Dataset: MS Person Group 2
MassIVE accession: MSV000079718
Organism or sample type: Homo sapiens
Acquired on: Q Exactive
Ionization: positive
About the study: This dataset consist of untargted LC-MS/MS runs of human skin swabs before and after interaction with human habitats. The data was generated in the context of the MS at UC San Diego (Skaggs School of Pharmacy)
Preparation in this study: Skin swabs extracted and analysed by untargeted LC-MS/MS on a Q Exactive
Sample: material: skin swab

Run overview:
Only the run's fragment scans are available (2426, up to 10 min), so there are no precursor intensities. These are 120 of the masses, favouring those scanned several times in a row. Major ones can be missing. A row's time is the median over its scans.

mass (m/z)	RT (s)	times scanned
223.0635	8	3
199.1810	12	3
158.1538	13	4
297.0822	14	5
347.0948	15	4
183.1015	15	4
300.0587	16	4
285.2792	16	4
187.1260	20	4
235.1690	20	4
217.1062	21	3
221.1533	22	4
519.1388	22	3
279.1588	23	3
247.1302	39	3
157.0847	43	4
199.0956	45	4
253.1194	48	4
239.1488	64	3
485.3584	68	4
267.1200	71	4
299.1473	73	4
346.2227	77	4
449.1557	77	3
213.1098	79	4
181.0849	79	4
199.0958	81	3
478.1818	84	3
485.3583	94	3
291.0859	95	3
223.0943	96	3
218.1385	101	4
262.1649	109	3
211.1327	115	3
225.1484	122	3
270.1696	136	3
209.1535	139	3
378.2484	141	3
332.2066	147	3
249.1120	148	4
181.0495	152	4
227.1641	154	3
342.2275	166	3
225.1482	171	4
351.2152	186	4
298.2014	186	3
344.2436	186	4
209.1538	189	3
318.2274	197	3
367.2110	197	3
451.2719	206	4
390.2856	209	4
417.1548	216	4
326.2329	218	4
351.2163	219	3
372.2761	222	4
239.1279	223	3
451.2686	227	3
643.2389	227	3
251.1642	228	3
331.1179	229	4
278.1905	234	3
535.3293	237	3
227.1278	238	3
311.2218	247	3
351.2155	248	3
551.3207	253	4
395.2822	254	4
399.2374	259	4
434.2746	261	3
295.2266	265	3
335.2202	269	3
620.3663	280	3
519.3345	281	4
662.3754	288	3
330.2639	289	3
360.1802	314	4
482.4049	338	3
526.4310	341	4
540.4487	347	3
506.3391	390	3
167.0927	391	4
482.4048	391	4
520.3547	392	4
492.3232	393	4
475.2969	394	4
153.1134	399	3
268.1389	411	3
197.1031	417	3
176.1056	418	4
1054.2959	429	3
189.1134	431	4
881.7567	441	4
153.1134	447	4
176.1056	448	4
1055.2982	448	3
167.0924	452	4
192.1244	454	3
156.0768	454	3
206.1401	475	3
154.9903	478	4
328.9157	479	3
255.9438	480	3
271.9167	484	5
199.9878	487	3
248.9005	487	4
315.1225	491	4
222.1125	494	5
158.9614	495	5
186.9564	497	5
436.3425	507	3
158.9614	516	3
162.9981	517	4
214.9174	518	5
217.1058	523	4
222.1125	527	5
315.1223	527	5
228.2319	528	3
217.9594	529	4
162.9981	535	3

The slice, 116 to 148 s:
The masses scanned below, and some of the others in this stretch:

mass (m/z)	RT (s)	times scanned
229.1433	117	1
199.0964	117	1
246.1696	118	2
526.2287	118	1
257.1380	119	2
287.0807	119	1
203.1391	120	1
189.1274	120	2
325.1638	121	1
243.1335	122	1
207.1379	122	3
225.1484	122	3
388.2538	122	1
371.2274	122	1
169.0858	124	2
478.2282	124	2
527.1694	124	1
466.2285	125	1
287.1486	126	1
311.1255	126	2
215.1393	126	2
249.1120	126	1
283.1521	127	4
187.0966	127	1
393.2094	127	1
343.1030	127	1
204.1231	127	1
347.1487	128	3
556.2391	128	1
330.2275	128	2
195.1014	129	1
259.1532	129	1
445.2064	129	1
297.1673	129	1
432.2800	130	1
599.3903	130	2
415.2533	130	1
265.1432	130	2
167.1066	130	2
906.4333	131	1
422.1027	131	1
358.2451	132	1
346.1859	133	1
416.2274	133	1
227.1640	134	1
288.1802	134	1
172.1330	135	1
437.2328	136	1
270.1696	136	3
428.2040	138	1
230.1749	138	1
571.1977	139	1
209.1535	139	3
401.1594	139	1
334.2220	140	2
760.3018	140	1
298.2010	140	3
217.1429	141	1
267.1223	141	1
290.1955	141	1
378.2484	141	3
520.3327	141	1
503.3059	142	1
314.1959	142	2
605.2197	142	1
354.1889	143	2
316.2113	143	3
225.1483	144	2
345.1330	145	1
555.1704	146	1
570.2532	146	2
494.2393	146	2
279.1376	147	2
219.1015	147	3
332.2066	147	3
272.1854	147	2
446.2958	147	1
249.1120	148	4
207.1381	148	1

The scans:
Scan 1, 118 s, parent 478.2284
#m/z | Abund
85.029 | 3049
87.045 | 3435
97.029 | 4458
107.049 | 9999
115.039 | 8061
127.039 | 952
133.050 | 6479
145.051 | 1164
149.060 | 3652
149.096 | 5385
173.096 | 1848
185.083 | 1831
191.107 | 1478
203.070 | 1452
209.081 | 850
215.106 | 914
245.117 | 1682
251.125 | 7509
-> Likely CC(CCc1ccc(O)cc1)OC1OC(COC2OCC(O)(CO)C2O)C(O)C(O)C1O or a close isomer (C21H32O11, [M+NH4]+). Likely class: Fatty Acyls.
Fragment ions:
245.117 C15H17O3+
215.106 C14H15O2+
209.081 C11H13O4+
203.070 C12H11O3+
191.107 C12H15O2+
185.083 C12H11NO+•
173.096 C12H13O+
149.096 C10H13O+
149.060 C9H9O2+
133.050 C5H9O4+
127.039 C6H7O3+
115.039 C5H7O3+
107.049 C7H7O+
97.029 C5H5O2+
87.045 C4H7O2+
85.029 C4H5O2+
Candidates for C21H32O11 [M+NH4]+, with the chance of each:
CC(CCc1ccc(O)cc1)OC1OC(COC2OCC(O)(CO)C2O)C(O)C(O)C1O: 0.18
not listed: 0.82

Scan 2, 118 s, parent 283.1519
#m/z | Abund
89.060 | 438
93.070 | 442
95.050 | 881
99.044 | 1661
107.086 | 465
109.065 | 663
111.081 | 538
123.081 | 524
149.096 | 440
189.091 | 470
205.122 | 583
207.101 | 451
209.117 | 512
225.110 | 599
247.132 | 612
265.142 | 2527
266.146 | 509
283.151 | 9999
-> Likely formula C13H24O5 ([M+Na]+, ion C13H24NaO5+). A better scan would help confirm this.
Fragment ions:
283.151 C13H24NaO5+ precursor
265.142 C13H22NaO4+ (loss of H2O)
225.110 C10H18NaO4+ (loss of C3H6O)
209.117 C12H17O3+
205.122 C13H17O2+
149.096 C10H13O+
111.081 C7H11O+
109.065 C7H9O+
107.086 C8H11+
99.044 C5H7O2+
95.050 C6H7O+
93.070 C7H9+
89.060 C4H9O2+

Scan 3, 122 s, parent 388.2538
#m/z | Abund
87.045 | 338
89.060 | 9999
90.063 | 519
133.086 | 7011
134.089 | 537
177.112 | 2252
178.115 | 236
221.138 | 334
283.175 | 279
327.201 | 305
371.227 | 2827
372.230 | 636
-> [M+NH4]+ of C16H34O9: Octaethylene glycol, OCCOCCOCCOCCOCCOCCOCCOCCO. Likely class: Organooxygen compounds.
Fragment ions:
371.227 C16H35O9+ (loss of NH3)
177.112 C8H17O4+
133.086 C6H13O3+
89.060 C4H9O2+
Candidates for C16H34O9 [M+NH4]+, with the chance of each:
Octaethylene glycol, OCCOCCOCCOCCOCCOCCOCCOCCO: 0.90
not listed: 0.10

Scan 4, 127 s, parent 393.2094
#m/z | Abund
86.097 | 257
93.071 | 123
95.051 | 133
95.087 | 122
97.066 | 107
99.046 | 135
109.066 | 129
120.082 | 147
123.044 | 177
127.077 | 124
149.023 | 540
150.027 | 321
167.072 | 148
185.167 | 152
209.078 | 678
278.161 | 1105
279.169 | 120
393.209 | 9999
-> Elutes with scan 3, and the two masses fit one molecule, C16H34O9, as [M+NH4]+ there and [M+Na]+ here. Without that clue: Small ions: 123.044 C7H7O2+, 86.097 C5H12N+.

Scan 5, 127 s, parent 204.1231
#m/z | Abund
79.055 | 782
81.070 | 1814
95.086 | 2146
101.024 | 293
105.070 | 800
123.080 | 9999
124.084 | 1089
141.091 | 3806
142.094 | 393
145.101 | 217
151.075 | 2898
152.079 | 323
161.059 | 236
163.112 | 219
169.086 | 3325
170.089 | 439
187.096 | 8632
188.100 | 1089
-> The ion is C9H18NO4+.
Fragment ions:
187.096 C9H15O4+ (loss of NH3)
169.086 C9H13O3+ (loss of H2O + NH3)
151.075 C9H11O2+ (loss of 2 H2O + NH3)
141.091 C8H13O2+ (loss of CH5NO2)
105.070 C8H9+
95.086 C7H11+
81.070 C6H9+
79.055 C6H7+

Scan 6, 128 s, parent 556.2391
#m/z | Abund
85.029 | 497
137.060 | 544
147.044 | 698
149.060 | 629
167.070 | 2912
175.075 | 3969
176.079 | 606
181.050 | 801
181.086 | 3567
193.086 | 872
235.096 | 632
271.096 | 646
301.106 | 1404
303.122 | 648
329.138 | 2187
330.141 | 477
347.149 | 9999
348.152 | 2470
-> Likely formula C26H34O12 ([M+NH4]+, ion C26H38NO12+).
Fragment ions:
347.149 C19H23O6+
329.138 C19H21O5+
303.122 C17H19O5+
301.106 C17H17O5+
271.096 C16H15O4+
235.096 C13H15O4+
193.086 C11H13O3+
181.086 C10H13O3+
181.050 C9H9O4+
175.075 C11H11O2+
167.070 C9H11O3+
149.060 C9H9O2+
147.044 C9H7O2+
137.060 C8H9O2+
85.029 C4H5O2+

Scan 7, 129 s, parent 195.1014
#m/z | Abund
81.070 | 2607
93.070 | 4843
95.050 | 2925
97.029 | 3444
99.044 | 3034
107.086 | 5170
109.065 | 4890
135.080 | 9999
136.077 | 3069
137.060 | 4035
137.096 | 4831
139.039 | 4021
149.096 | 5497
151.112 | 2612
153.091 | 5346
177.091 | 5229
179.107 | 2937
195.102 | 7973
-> The ion is C11H15O3+.
Fragment ions:
195.102 C11H15O3+ precursor
177.091 C11H13O2+ (loss of H2O)
153.091 C9H13O2+ (loss of C2H2O)
151.112 C10H15O+ (loss of CO2)
149.096 C10H13O+ (loss of CH2O2)
139.039 C7H7O3+ (loss of C4H8)
137.096 C9H13O+ (loss of C2H2O2)
137.060 C8H9O2+ (loss of C3H6O)
109.065 C7H9O+ (loss of C4H6O2)
107.086 C8H11+ (loss of C3H4O3)
99.044 C5H7O2+ (loss of C6H8O)
97.029 C5H5O2+ (loss of C6H10O)
95.050 C6H7O+
93.070 C7H9+
81.070 C6H9+

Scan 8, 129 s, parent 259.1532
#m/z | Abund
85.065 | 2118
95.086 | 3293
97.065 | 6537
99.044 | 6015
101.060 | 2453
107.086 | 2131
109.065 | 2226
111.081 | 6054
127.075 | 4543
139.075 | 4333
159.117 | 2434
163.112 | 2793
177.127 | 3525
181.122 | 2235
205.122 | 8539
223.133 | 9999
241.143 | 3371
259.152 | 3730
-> The ion is C13H23O5+.
Fragment ions:
259.152 C13H23O5+ precursor
241.143 C13H21O4+ (loss of H2O)
223.133 C13H19O3+ (loss of 2 H2O)
205.122 C13H17O2+ (loss of 3 H2O)
181.122 C11H17O2+ (loss of C2H6O3)
177.127 C12H17O+
163.112 C11H15O+
159.117 C12H15+
139.075 C8H11O2+
127.075 C7H11O2+
111.081 C7H11O+
109.065 C7H9O+
107.086 C8H11+
101.060 C5H9O2+
99.044 C5H7O2+
97.065 C6H9O+
95.086 C7H11+
85.065 C5H9O+

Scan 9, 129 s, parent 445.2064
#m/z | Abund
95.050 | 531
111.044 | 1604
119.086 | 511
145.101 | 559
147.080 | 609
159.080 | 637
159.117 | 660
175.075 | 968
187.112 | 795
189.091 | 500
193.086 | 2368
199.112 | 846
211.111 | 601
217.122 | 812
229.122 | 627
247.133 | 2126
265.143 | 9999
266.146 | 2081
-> [M+H]+ of C21H32O10; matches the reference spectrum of CC(C=CC1(O)C2(C)COC1(C)CC(OC1OC(CO)C(O)C(O)C1O)C2)=CC(=O)O. No standard was run, so an isomer is possible.
Fragment ions:
265.143 C15H21O4+
247.133 C15H19O3+
229.122 C15H17O2+
217.122 C14H17O2+
211.111 C15H15O+
199.112 C14H15O+
193.086 C11H13O3+
189.091 C12H13O2+
187.112 C13H15O+
175.075 C11H11O2+
159.117 C12H15+
159.080 C11H11O+
147.080 C10H11O+
145.101 C11H13+
119.086 C9H11+
111.044 C6H7O2+
95.050 C6H7O+

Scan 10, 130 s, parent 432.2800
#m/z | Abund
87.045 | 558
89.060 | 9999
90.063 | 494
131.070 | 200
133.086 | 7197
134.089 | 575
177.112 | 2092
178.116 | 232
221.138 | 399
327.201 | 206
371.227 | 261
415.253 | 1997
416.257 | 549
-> Likely Nonaethylene glycol, OCCOCCOCCOCCOCCOCCOCCOCCOCCO (C18H38O10, [M+NH4]+).
Fragment ions:
415.253 C18H39O10+ (loss of NH3)
177.112 C8H17O4+
133.086 C6H13O3+
89.060 C4H9O2+
87.045 C4H7O2+
Candidates for C18H38O10 [M+NH4]+, with the chance of each:
Nonaethylene glycol, OCCOCCOCCOCCOCCOCCOCCOCCOCCO: 0.88
not listed: 0.12

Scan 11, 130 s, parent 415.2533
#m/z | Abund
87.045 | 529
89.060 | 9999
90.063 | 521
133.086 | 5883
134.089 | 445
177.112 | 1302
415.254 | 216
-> Appears at about the same time as scan 10, and together they fit one molecule, C18H38O10, as [M+NH4]+ there and [M+H]+ here. Formula C18H38O10, ion [M+H]+. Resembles Nonaethylene glycol (OCCOCCOCCOCCOCCOCCOCCOCCOCCO) but not peak for peak; possibly an isomer.
Fragment ions:
415.254 C18H39O10+ precursor
177.112 C8H17O4+
133.086 C6H13O3+
89.060 C4H9O2+
87.045 C4H7O2+

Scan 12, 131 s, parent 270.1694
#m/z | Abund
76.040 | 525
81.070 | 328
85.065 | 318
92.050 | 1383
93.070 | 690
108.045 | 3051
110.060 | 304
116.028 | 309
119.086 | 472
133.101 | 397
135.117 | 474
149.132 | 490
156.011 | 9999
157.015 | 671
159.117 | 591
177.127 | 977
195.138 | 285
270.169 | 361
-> Ion formula probably C14H24NO4+. This ion alone may not settle the call. Some main peaks are unassigned, so the spectrum may be mixed.

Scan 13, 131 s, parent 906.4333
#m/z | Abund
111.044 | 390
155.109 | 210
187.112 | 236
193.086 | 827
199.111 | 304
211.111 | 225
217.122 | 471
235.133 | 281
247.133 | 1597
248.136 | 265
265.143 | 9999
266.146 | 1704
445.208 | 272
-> Comes out with scan 9, and the two masses fit one molecule, C21H32O10, as [M+H]+ there and [2M+NH4]+ here. From this scan alone: [2M+NH4]+ of C21H32O10; a weak lead is dihydrophaseic acid 4-O-glucoside, CC(C=CC1(O)C2(C)COC1(C)CC(OC1OC(CO)C(O)C(O)C1O)C2)=CC(=O)O or something close to it. This ion alone may not settle the call.
Fragment ions:
265.143 C15H21O4+
247.133 C15H19O3+
217.122 C14H17O2+
193.086 C11H13O3+

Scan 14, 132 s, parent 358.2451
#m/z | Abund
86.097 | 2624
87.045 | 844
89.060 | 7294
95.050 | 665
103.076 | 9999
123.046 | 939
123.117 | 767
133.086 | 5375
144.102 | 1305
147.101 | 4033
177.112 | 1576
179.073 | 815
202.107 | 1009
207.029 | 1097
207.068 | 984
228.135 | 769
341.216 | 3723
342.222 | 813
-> The ion is C15H36NO8+. Likely class: Organooxygen compounds.
Fragment ions:
341.216 C15H33O8+ (loss of NH3)
177.112 C8H17O4+
147.101 C7H15O3+
133.086 C6H13O3+
123.117 C9H15+
103.076 C5H11O2+
95.050 C6H7O+
89.060 C4H9O2+
87.045 C4H7O2+

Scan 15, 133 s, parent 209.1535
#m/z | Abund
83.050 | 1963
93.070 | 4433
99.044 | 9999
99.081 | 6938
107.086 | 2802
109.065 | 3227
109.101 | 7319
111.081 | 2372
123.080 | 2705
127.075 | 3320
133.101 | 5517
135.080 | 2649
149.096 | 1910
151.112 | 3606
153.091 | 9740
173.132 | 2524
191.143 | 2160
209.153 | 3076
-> The ion is C13H21O2+.
Fragment ions:
209.153 C13H21O2+ precursor
191.143 C13H19O+ (loss of H2O)
173.132 C13H17+ (loss of 2 H2O)
153.091 C9H13O2+ (loss of C4H8)
151.112 C10H15O+ (loss of C3H6O)
149.096 C10H13O+ (loss of C3H8O)
133.101 C10H13+ (loss of C3H8O2)
127.075 C7H11O2+ (loss of C6H10)
111.081 C7H11O+ (loss of C6H10O)
109.101 C8H13+
109.065 C7H9O+
107.086 C8H11+
99.081 C6H11O+
99.044 C5H7O2+
93.070 C7H9+
83.050 C5H7O+

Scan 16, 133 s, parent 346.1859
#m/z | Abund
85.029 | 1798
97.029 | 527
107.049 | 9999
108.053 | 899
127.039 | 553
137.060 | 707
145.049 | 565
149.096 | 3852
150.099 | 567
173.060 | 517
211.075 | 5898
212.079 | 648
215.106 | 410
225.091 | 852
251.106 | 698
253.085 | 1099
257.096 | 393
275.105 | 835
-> Likely formula C16H24O7 ([M+NH4]+, ion C16H28NO7+).
Fragment ions:
215.106 C14H15O2+
173.060 C11H9O2+
149.096 C10H13O+
145.049 C6H9O4+
137.060 C8H9O2+
127.039 C6H7O3+
107.049 C7H7O+
97.029 C5H5O2+
85.029 C4H5O2+
Candidates for C16H24O7 [M+NH4]+, with the chance of each:
Rhododendrin, CC(CCc1ccc(O)cc1)OC1OC(CO)C(O)C(O)C1O: 0.46
CC(O)CCc1ccc(OC2OC(CO)C(O)C(O)C2O)cc1: 0.17
not listed: 0.37

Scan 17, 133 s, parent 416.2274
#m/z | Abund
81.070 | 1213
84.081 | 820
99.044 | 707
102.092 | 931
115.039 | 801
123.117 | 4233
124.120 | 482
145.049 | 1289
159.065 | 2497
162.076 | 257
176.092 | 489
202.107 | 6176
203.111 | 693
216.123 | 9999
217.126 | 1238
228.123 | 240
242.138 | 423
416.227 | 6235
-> Likely formula C20H33NO8 ([M+H]+, ion C20H34NO8+).
Fragment ions:
416.227 C20H34NO8+ precursor
242.138 C12H20NO4+
216.123 C10H18NO4+
202.107 C9H16NO4+
176.092 C7H14NO4+
159.065 C7H11O4+
145.049 C6H9O4+
123.117 C9H15+
115.039 C5H7O3+
102.092 C5H12NO+
99.044 C5H7O2+
84.081 C5H10N+
81.070 C6H9+

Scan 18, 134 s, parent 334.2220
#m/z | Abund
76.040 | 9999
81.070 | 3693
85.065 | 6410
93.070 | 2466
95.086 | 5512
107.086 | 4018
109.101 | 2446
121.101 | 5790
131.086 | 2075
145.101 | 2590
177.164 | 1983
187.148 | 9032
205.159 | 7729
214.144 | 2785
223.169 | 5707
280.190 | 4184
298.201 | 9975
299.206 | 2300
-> Likely formula C16H31NO6 ([M+H]+, ion C16H32NO6+). Likely class: Carboxylic acids and derivatives.
Fragment ions:
298.201 C16H28NO4+ (loss of 2 H2O)
280.190 C16H26NO3+ (loss of 3 H2O)
223.169 C14H23O2+
214.144 C11H20NO3+
205.159 C14H21O+
187.148 C14H19+
177.164 C13H21+
145.101 C11H13+
131.086 C10H11+
109.101 C8H13+
107.086 C8H11+
95.086 C7H11+
93.070 C7H9+
85.065 C5H9O+
81.070 C6H9+
76.040 C2H6NO2+
Candidates for C16H31NO6 [M+H]+, with the chance of each:
O=C(O)CNC(=O)CCCCCCCC(O)C(O)CCCCO (in silico): 0.13
not listed: 0.87

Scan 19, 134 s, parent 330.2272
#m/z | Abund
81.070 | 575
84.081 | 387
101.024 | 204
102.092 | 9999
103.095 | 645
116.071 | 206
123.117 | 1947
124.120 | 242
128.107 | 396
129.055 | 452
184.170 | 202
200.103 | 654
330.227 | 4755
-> Likely formula C17H31NO5 ([M+H]+, ion C17H32NO5+). Likely class: Fatty Acyls.
Fragment ions:
330.227 C17H32NO5+ precursor
129.055 C6H9O3+
123.117 C9H15+
102.092 C5H12NO+
81.070 C6H9+
Candidates for C17H31NO5 [M+H]+, with the chance of each:
CCOC(=O)CCC(=O)OC1CC(C)(C)N(CCO)C(C)(C)C1 (in silico): 0.20
CCOC(=O)CCC(=O)OC(C)N1C(C)(C)CC(O)CC1(C)C: 0.03
not listed: 0.77

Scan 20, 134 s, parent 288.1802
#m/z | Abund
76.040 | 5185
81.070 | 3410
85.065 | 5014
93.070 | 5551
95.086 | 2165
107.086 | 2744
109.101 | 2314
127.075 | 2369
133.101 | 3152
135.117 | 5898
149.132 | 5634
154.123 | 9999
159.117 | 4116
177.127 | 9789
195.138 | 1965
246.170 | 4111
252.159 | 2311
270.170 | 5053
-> Likely formula C14H25NO5 ([M+H]+, ion C14H26NO5+). Likely class: Carboxylic acids and derivatives.
Fragment ions:
270.170 C14H24NO4+ (loss of H2O)
252.159 C14H22NO3+ (loss of 2 H2O)
246.170 C12H24NO4+ (loss of C2H2O)
195.138 C12H19O2+ (loss of C2H7NO3)
177.127 C12H17O+
159.117 C12H15+
154.123 C9H16NO+
149.132 C11H17+
135.117 C10H15+
133.101 C10H13+
127.075 C7H11O2+
109.101 C8H13+
107.086 C8H11+
95.086 C7H11+
93.070 C7H9+
85.065 C5H9O+
81.070 C6H9+
76.040 C2H6NO2+

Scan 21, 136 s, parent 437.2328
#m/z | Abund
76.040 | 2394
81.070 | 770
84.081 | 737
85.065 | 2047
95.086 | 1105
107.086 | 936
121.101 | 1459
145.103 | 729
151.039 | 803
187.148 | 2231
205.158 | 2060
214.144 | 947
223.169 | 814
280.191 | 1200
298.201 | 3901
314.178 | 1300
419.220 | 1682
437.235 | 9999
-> Small ions: 107.086 C8H11+, 95.086 C7H11+, 85.065 C5H9O+, 84.081 C5H10N+, 81.070 C6H9+, 76.040 C2H6NO2+.

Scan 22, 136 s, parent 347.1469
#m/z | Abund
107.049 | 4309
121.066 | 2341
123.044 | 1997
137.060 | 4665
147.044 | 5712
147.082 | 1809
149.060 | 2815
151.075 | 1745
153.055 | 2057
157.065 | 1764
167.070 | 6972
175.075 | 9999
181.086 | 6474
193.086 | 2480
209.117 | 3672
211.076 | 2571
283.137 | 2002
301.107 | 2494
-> Likely formula C19H22O6 ([M+H]+, ion C19H23O6+).
Fragment ions:
301.107 C17H17O5+ (loss of C2H6O)
211.076 C14H11O2+
209.117 C12H17O3+
193.086 C11H13O3+
181.086 C10H13O3+
175.075 C11H11O2+
167.070 C9H11O3+
157.065 C11H9O+
153.055 C8H9O3+
151.075 C9H11O2+
149.060 C9H9O2+
147.044 C9H7O2+
137.060 C8H9O2+
123.044 C7H7O2+
107.049 C7H7O+

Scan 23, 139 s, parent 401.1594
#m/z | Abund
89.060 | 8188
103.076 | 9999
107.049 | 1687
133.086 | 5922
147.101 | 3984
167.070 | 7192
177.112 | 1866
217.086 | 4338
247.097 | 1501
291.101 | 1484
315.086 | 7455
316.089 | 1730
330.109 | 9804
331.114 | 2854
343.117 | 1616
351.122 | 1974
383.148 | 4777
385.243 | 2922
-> Likely calcium adduct ion: CaC16H29N2O7+.

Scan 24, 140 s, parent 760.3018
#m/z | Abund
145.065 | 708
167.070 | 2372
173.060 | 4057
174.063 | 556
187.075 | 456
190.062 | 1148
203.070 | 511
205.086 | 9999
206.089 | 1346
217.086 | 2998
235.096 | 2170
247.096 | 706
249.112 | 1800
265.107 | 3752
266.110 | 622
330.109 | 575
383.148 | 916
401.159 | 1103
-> Eleutheroside E, C34H46O18, [M+NH4]+, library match (level 2). SMILES COc1cc(C2OCC3C(c4cc(OC)c(OC5OC(CO)C(O)C(O)C5O)c(OC)c4)OCC23)cc(OC)c1OC1OC(CO)C(O)C(O)C1O No standard was run, so an isomer is possible.
Fragment ions:
401.159 C22H25O7+
383.148 C22H23O6+
265.107 C14H17O5+
247.096 C14H15O4+
235.096 C13H15O4+
217.086 C13H13O3+
205.086 C12H13O3+
203.070 C12H11O3+
190.062 C11H10O3+•
187.075 C12H11O2+
173.060 C11H9O2+
167.070 C9H11O3+
145.065 C10H9O+

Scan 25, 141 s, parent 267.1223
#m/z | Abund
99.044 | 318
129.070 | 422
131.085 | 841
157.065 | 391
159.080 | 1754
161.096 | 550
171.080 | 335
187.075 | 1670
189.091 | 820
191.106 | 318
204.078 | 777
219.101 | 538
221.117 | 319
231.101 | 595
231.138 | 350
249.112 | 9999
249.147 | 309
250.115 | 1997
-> Likely formula C14H18O5 ([M+H]+, ion C14H19O5+).
Fragment ions:
249.112 C14H17O4+ (loss of H2O)
231.101 C14H15O3+ (loss of 2 H2O)
219.101 C13H15O3+ (loss of CH4O2)
189.091 C12H13O2+ (loss of C2H6O3)
187.075 C12H11O2+
161.096 C11H13O+
159.080 C11H11O+
131.085 C10H11+
129.070 C10H9+

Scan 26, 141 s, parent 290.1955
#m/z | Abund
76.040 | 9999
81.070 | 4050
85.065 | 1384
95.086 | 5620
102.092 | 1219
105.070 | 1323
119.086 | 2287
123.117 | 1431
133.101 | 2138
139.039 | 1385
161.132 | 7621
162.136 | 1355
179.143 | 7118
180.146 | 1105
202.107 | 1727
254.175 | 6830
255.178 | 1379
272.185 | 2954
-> Likely formula C14H27NO5 ([M+H]+, ion C14H28NO5+).
Fragment ions:
272.185 C14H26NO4+ (loss of H2O)
254.175 C14H24NO3+ (loss of 2 H2O)
202.107 C9H16NO4+ (loss of C5H12O)
179.143 C12H19O+
161.132 C12H17+
139.039 C7H7O3+
133.101 C10H13+
123.117 C9H15+
119.086 C9H11+
105.070 C8H9+
102.092 C5H12NO+
95.086 C7H11+
85.065 C5H9O+
81.070 C6H9+
76.040 C2H6NO2+

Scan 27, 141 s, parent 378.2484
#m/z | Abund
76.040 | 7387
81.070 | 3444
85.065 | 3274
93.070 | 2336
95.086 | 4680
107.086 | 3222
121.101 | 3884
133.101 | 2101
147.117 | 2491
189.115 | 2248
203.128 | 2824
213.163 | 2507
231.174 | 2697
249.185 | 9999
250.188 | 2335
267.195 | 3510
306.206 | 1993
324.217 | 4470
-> Likely formula C18H35NO7 ([M+H]+, ion C18H36NO7+). Likely class: Carboxylic acids and derivatives.
Fragment ions:
324.217 C18H30NO4+ (loss of 3 H2O)
306.206 C18H28NO3+
267.195 C16H27O3+
249.185 C16H25O2+
231.174 C16H23O+
213.163 C16H21+
203.128 C10H19O4+
189.115 C12H15NO+•
147.117 C11H15+
133.101 C10H13+
107.086 C8H11+
95.086 C7H11+
93.070 C7H9+
85.065 C5H9O+
81.070 C6H9+
76.040 C2H6NO2+

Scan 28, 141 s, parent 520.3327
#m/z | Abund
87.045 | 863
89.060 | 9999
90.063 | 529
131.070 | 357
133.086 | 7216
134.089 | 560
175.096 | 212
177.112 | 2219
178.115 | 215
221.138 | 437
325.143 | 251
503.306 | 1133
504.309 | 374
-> C22H46O12, seen as [M+NH4]+. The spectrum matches undecaethylene glycol, OCCOCCOCCOCCOCCOCCOCCOCCOCCOCCOCCO (MSI level 2).
Fragment ions:
503.306 C22H47O12+ (loss of NH3)
221.138 C10H21O5+
177.112 C8H17O4+
175.096 C8H15O4+
133.086 C6H13O3+
131.070 C6H11O3+
89.060 C4H9O2+
87.045 C4H7O2+

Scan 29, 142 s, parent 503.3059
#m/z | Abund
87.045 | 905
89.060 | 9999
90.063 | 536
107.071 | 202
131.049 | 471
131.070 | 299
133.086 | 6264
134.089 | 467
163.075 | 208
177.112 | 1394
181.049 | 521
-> Appears at about the same time as scan 28, and together they fit one molecule, C22H46O12, as [M+NH4]+ there and [M+H]+ here. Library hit: undecaethylene glycol; C22H46O12; [M+H]+; OCCOCCOCCOCCOCCOCCOCCOCCOCCOCCOCCO.
Fragment ions:
177.112 C8H17O4+
133.086 C6H13O3+
131.070 C6H11O3+
107.071 C4H11O3+
89.060 C4H9O2+
87.045 C4H7O2+

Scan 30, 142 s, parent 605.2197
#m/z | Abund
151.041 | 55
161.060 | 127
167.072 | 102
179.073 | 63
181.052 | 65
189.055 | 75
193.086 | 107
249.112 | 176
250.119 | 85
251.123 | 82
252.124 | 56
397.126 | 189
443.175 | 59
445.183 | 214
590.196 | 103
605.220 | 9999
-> [M+Na]+ of C28H38O13; a weak lead is Lyoniresinol 9'-glucoside, COc1cc(C2c3c(cc(OC)c(O)c3OC)CC(CO)C2COC2OC(CO)C(O)C(O)C2O)cc(OC)c1O or something close to it. A better scan would help confirm this.
Fragment ions:
605.220 C28H38NaO13+ precursor
590.196 C27H35NaO13+•
445.183 C22H30NaO8+
397.126 C20H22NaO7+
250.119 C14H18O4+•
249.112 C14H17O4+
193.086 C11H13O3+
189.055 C11H9O3+
161.060 C10H9O2+
Candidates for C28H38O13 [M+Na]+, with the chance of each:
Lyoniresinol 9'-glucoside, COc1cc(C2c3c(cc(OC)c(O)c3OC)CC(CO)C2COC2OC(CO)C(O)C(O)C2O)cc(OC)c1O: 0.45
Lyoniresinol 9-glucoside, COc1cc(C2c3c(cc(OC)c(O)c3OC)CC(COC3OC(CO)C(O)C(O)C3O)C2CO)cc(OC)c1O: 0.07
COc1cc(C2c3c(cc(OC)c(OC)c3O)CC(CO)C2COC2OC(CO)C(O)C(O)C2O)cc(OC)c1O: 0.03
not listed: 0.45

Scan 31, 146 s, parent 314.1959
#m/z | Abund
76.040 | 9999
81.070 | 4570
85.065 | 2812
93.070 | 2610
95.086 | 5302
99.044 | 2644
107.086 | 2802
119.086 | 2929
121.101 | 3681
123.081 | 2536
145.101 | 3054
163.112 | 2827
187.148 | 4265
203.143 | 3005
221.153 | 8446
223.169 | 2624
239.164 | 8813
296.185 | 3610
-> The ion is C16H28NO5+.
Fragment ions:
296.185 C16H26NO4+ (loss of H2O)
239.164 C14H23O3+ (loss of C2H5NO2)
223.169 C14H23O2+ (loss of C2H5NO3)
221.153 C14H21O2+ (loss of C2H7NO3)
203.143 C14H19O+
187.148 C14H19+
163.112 C11H15O+
145.101 C11H13+
119.086 C9H11+
107.086 C8H11+
99.044 C5H7O2+
95.086 C7H11+
93.070 C7H9+
85.065 C5H9O+
81.070 C6H9+
76.040 C2H6NO2+

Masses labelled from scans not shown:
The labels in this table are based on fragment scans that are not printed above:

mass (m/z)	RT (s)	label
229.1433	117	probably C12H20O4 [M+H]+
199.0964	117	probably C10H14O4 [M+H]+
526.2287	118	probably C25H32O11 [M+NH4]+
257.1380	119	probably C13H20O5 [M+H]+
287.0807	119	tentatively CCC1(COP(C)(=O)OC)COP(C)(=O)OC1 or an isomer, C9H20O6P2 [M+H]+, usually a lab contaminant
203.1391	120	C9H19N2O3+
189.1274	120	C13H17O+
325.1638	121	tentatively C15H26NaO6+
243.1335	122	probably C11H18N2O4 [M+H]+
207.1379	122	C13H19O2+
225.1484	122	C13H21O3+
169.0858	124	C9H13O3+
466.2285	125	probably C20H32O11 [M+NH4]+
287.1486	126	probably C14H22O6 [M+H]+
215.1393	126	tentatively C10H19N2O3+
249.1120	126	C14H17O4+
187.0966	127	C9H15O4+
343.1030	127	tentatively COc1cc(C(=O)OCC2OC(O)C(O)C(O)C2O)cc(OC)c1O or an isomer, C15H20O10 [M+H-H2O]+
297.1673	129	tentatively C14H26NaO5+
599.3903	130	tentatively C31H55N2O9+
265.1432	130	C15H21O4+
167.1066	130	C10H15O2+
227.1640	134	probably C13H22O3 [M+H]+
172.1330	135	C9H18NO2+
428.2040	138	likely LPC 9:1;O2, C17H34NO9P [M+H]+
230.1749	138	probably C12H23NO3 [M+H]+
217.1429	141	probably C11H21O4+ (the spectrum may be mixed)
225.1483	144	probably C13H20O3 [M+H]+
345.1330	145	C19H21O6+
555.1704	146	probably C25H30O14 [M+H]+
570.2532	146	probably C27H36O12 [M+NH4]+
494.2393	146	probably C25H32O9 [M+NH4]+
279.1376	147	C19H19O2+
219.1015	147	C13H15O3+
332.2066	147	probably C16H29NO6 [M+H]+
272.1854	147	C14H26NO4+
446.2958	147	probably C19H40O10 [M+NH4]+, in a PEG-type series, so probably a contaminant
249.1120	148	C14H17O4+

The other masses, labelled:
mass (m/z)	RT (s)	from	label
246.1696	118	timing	probably [M+NH4]+ of the molecule that gives 229.1433 (C12H20O4)
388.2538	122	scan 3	Octaethylene glycol, C16H34O9 [M+NH4]+, usually a lab contaminant
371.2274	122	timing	probably [M+H]+ of the molecule that gives 388.2538 (Octaethylene glycol), usually a lab contaminant
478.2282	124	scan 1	likely CC(CCc1ccc(O)cc1)OC1OC(COC2OCC(O)(CO)C2O)C(O)C(O)C1O or an isomer, C21H32O11 [M+NH4]+
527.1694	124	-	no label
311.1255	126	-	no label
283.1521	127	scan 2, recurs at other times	probably C13H24O5 [M+Na]+ (perhaps background, or a peak's tail)
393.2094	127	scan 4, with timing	probably [M+Na]+ of the molecule that gives 388.2538 (Octaethylene glycol), usually a lab contaminant
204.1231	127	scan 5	C9H18NO4+
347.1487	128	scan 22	probably C19H22O6 [M+H]+
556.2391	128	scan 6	probably C26H34O12 [M+NH4]+
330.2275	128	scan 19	probably C17H31NO5 [M+H]+
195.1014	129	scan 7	C11H15O3+
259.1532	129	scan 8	C13H23O5+
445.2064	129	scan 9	putatively CC(C=CC1(O)C2(C)COC1(C)CC(OC1OC(CO)C(O)C(O)C1O)C2)=CC(=O)O or an isomer, C21H32O10 [M+H]+
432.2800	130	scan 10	likely Nonaethylene glycol, C18H38O10 [M+NH4]+, usually a lab contaminant
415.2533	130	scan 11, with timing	probably [M+H]+ of the molecule that gives 432.2800 (likely Nonaethylene glycol), usually a lab contaminant
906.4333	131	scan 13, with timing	tentatively dihydrophaseic acid 4-O-glucoside or an isomer, C21H32O10 [2M+NH4]+, though it may just be [2M+NH4]+ of the molecule that gives 445.2064 (C21H32O10)
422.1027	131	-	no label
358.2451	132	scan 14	C15H36NO8+
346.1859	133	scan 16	probably C16H24O7 [M+NH4]+
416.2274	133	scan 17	probably C20H33NO8 [M+H]+
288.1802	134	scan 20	probably C14H25NO5 [M+H]+
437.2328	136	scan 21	no label
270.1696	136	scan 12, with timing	probably [M+H-H2O]+ of the molecule that gives 288.1802 (C14H25NO5)
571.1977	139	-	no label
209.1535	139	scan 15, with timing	probably [M+H-H2O]+ of the molecule that gives 227.1640 (C13H22O3)
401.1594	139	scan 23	probably a calcium adduct ion
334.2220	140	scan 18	probably C16H31NO6 [M+H]+
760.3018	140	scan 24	putatively Eleutheroside E or an isomer, C34H46O18 [M+NH4]+
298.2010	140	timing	probably [M+H-2H2O]+ of the molecule that gives 334.2220 (C16H31NO6)
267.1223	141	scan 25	probably C14H18O5 [M+H]+
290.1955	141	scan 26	probably C14H27NO5 [M+H]+
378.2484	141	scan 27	probably C18H35NO7 [M+H]+
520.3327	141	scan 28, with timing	probably [M+NH4]+ of the molecule that gives 503.3059 (putatively undecaethylene glycol), usually a lab contaminant
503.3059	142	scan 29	putatively undecaethylene glycol, C22H46O12 [M+H]+, usually a lab contaminant
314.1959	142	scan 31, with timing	probably [M+H-H2O]+ of the molecule that gives 332.2066 (C16H29NO6)
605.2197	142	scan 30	tentatively Lyoniresinol 9'-glucoside or an isomer, C28H38O13 [M+Na]+
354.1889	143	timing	probably [M+Na]+ of the molecule that gives 332.2066 (C16H29NO6)
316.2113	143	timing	probably [M+H-H2O]+ of the molecule that gives 334.2220 (C16H31NO6)
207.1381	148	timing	probably [M+H-H2O]+ of the molecule that gives 225.1483 (C13H20O3)

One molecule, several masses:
- At 117 s, 2 masses probably come from one molecule, C12H20O4: 229.1433 [M+H]+ and 246.1696 [M+NH4]+.
- At 122 s, 3 masses probably come from one molecule, Octaethylene glycol (C16H34O9), usually a lab contaminant: 388.2538 [M+NH4]+, 371.2274 [M+H]+ and 393.2094 [M+Na]+.
- At 130 s, 2 masses probably come from one molecule, likely Nonaethylene glycol (C18H38O10), usually a lab contaminant: 432.2800 [M+NH4]+ and 415.2533 [M+H]+.
- At 134 s, 2 masses probably come from one molecule, C13H22O3: 227.1640 [M+H]+ and 209.1535 [M+H-H2O]+.
- At 134 s, 2 masses probably come from one molecule, C14H25NO5: 288.1802 [M+H]+ and 270.1696 [M+H-H2O]+.
- At 140 s, 3 masses probably come from one molecule, C16H31NO6: 334.2220 [M+H]+, 316.2113 [M+H-H2O]+ and 298.2010 [M+H-2H2O]+.
- At 142 s, 2 masses probably come from one molecule, putatively undecaethylene glycol (C22H46O12), usually a lab contaminant: 503.3059 [M+H]+ and 520.3327 [M+NH4]+.
- At 144 s, 2 masses probably come from one molecule, C13H20O3: 225.1483 [M+H]+ and 207.1381 [M+H-H2O]+.
- At 147 s, 3 masses probably come from one molecule, C16H29NO6: 332.2066 [M+H]+, 354.1889 [M+Na]+ and 314.1959 [M+H-H2O]+.